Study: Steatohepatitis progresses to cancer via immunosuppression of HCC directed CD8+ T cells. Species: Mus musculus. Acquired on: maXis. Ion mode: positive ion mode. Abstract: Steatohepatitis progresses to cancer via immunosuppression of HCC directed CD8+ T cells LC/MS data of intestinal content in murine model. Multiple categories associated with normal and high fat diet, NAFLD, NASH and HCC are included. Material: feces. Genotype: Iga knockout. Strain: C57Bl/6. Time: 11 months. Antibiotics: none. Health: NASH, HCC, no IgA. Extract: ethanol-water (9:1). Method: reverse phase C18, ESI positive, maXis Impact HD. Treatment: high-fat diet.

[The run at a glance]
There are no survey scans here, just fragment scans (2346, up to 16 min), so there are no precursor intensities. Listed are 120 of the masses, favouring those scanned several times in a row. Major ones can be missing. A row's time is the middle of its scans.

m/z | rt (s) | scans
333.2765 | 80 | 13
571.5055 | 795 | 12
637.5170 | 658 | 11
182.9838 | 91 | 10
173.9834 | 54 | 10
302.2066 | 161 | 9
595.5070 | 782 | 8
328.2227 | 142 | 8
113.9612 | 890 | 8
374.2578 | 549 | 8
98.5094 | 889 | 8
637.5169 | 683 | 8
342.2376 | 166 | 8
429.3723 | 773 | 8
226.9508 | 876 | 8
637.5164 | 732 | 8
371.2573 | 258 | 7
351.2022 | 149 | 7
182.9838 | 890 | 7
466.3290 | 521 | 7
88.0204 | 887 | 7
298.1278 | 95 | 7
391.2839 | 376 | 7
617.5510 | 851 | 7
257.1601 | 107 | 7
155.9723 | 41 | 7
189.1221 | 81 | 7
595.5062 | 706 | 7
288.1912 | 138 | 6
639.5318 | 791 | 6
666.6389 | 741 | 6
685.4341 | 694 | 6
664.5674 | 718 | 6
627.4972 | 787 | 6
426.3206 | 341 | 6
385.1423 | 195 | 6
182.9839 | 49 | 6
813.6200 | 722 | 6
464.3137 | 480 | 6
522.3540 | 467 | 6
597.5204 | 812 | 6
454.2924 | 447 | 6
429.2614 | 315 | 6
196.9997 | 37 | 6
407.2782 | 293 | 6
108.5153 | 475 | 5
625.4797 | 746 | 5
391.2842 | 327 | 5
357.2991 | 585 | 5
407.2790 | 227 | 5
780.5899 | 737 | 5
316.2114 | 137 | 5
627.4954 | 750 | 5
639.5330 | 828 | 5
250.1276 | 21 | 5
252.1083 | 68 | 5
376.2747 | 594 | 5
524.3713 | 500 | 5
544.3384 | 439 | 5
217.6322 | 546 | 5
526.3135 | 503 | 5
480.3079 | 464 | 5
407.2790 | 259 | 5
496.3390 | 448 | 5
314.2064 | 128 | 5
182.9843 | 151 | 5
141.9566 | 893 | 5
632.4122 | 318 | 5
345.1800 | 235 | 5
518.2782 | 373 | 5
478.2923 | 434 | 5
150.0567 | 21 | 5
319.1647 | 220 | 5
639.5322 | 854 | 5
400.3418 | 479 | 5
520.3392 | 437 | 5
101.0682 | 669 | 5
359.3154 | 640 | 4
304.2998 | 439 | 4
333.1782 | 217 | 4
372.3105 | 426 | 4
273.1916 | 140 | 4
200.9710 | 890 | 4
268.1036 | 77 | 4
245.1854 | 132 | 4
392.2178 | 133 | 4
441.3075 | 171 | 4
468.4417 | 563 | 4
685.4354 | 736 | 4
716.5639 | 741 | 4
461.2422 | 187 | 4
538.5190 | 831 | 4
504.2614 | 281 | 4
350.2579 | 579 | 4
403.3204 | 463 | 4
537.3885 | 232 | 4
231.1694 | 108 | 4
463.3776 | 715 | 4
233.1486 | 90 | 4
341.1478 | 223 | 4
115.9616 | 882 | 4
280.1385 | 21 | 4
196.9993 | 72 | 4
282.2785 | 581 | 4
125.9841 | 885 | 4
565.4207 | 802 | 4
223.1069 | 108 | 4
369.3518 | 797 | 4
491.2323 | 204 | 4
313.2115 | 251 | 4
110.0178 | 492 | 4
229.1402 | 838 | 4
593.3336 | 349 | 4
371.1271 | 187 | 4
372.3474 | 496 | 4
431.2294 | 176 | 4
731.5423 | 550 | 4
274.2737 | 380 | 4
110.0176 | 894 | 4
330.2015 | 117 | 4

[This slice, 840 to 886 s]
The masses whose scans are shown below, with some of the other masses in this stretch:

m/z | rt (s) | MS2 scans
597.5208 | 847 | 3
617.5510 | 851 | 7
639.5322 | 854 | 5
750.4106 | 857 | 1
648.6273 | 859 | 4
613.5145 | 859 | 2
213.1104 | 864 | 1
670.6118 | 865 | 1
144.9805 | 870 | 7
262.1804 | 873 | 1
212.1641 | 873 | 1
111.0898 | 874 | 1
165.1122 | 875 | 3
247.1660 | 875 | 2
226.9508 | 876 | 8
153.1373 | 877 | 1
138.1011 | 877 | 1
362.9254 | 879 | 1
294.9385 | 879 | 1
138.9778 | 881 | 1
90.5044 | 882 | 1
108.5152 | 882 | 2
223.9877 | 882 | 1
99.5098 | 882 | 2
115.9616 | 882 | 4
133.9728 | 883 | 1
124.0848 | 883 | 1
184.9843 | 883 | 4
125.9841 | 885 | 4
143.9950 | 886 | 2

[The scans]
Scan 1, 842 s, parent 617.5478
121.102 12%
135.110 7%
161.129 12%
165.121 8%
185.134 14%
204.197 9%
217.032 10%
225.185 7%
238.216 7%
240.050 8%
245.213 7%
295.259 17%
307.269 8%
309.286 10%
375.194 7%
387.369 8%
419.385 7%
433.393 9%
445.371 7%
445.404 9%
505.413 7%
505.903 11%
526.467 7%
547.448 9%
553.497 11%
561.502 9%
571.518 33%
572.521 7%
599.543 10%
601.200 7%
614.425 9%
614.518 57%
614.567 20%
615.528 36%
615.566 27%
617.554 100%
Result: Assigned product ions: 599.543 C40H71O3+, 553.497 C38H65O2+, 121.102 C9H13+. Ion formula probably C40H73O4+. Much of the strong signal is not assigned to this ion.

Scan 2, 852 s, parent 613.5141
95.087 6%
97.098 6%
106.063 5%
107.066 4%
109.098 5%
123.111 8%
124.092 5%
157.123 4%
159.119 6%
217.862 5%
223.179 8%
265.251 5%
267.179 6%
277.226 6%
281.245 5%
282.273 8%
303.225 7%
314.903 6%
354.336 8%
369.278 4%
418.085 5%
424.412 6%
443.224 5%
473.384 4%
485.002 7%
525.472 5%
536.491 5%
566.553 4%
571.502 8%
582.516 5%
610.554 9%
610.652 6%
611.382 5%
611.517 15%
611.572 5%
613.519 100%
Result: Neutral losses: C2H2O to 571.502. Ion formula probably C40H69O4+. This scan alone may not settle the call.

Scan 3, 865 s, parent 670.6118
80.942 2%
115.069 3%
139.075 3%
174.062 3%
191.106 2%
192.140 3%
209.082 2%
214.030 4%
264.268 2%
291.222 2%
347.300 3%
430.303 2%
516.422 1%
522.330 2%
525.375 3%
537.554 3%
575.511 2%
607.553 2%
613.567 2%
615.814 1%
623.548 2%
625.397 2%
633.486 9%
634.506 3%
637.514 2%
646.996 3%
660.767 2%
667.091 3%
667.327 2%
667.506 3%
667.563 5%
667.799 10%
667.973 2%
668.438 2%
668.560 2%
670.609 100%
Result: Ion formula C42H81NNaO3+; adduct and structure open. Another ion of the same compound would help confirm this.

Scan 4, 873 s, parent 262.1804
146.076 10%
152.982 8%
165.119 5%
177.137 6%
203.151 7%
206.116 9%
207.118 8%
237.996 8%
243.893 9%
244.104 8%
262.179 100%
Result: Ion formula probably C16H24NO2+. This scan alone may not settle the call.

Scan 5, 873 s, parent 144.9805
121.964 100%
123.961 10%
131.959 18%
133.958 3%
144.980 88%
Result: Likely inorganic or metal-containing ion. Confidence 0.80.

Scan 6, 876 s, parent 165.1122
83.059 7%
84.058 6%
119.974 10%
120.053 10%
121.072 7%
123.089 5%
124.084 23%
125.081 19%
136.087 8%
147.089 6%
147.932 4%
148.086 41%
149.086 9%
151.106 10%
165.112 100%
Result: Neutral losses: NH3 to 148.086. Fragments with one fitting formula: 148.086 C8H10N3+. No formula scored well. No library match.

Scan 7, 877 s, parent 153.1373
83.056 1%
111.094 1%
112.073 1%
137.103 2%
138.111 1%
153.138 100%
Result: Ion formula C9H17N2+; adduct and structure open. This scan alone may not settle the call.

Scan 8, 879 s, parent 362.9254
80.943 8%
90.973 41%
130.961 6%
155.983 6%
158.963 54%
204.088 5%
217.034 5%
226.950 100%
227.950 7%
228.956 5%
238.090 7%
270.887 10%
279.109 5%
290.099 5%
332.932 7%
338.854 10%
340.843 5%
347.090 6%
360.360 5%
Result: Likely salt cluster ion. Confidence 0.80.

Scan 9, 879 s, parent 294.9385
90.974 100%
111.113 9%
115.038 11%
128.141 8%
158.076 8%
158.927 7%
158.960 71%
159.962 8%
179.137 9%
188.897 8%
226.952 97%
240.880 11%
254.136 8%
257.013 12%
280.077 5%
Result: Likely salt cluster ion. Confidence 0.97.

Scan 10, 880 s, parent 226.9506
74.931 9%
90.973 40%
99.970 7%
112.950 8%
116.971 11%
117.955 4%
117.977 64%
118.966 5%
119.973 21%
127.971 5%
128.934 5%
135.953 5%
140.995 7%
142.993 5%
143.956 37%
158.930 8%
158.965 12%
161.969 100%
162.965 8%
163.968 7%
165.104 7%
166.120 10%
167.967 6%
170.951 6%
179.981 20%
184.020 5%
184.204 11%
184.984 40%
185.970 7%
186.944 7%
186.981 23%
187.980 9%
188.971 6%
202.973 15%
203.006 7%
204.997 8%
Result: Likely salt cluster ion. Confidence 0.80.

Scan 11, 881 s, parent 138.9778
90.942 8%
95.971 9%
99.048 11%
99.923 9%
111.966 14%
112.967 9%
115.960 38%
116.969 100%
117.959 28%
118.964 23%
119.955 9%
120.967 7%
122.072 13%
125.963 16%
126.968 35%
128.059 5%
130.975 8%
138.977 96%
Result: Likely inorganic or metal-containing ion. Confidence 0.80.

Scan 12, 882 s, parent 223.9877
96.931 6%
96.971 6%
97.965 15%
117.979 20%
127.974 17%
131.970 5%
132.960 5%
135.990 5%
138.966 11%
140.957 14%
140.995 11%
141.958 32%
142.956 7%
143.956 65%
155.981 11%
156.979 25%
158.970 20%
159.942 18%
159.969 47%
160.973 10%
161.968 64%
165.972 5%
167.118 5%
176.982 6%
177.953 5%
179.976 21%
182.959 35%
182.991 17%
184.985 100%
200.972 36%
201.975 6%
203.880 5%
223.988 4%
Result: Likely inorganic or metal-containing ion. Confidence 0.80.

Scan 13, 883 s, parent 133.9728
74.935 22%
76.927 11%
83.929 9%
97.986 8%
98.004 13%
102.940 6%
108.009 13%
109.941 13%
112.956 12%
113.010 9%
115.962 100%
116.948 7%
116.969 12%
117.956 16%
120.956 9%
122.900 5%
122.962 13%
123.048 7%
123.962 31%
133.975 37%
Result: Neutral losses: H2O to 115.962. Likely formula C3H3NOS2 ([M+H]+, ion C3H4NOS2+).

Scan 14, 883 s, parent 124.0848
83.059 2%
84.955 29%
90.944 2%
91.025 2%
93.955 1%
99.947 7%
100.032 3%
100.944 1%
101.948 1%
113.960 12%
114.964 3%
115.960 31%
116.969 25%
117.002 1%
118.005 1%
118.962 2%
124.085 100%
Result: Likely inorganic or metal-containing ion. Confidence 0.80.

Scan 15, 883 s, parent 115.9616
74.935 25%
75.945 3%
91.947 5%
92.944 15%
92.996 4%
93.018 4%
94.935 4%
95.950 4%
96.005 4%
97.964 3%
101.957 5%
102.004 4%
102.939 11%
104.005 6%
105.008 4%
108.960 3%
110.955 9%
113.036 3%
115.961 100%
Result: Elutes with scan 13, and together they fit one molecule, C3H3NOS2, as [M+H]+ there and [M+H-H2O]+ here. Going by this scan only: Likely inorganic or metal-containing ion. Confidence 0.65.

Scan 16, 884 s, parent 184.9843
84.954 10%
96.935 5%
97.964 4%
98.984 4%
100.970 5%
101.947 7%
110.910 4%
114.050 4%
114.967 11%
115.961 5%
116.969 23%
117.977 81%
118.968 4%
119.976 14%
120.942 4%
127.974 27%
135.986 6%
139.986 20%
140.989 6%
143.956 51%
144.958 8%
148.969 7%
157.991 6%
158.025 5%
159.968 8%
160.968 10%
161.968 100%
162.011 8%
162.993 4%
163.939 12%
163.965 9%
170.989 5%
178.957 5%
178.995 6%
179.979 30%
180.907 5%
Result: Likely inorganic or metal-containing ion. Confidence 0.80.

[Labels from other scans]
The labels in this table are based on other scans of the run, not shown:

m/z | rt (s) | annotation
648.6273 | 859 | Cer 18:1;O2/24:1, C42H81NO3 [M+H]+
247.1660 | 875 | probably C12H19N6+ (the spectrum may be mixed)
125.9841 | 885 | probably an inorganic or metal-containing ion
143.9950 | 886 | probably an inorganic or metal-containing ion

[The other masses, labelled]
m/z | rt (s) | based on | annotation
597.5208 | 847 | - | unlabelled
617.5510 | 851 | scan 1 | tentatively C40H73O4+ (the spectrum may be mixed)
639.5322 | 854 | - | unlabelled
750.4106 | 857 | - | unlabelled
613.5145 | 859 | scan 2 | tentatively C40H69O4+
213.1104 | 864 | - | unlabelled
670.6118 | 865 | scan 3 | probably C42H81NNaO3+
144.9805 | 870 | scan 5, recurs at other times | probably an inorganic or metal-containing ion (perhaps background, or a peak's tail)
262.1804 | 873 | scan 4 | tentatively C16H24NO2+
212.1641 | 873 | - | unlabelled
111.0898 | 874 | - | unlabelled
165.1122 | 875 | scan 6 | unlabelled
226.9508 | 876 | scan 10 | probably a salt cluster ion
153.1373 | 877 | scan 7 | probably C9H17N2+
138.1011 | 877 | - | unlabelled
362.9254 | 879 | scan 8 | probably a salt cluster ion
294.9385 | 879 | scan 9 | probably a salt cluster ion
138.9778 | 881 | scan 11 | probably an inorganic or metal-containing ion
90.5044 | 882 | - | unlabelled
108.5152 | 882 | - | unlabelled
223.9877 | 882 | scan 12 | probably an inorganic or metal-containing ion
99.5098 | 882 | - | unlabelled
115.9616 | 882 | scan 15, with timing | probably [M+H-H2O]+ of the molecule that gives 133.9728 (C3H3NOS2)
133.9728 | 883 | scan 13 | probably C3H3NOS2 [M+H]+
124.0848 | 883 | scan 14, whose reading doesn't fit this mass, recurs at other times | unlabelled (perhaps background, or a peak's tail)
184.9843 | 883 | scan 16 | probably an inorganic or metal-containing ion

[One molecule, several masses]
- At 883 s, 2 masses probably come from one molecule, C3H3NOS2: 133.9728 [M+H]+ and 115.9616 [M+H-H2O]+.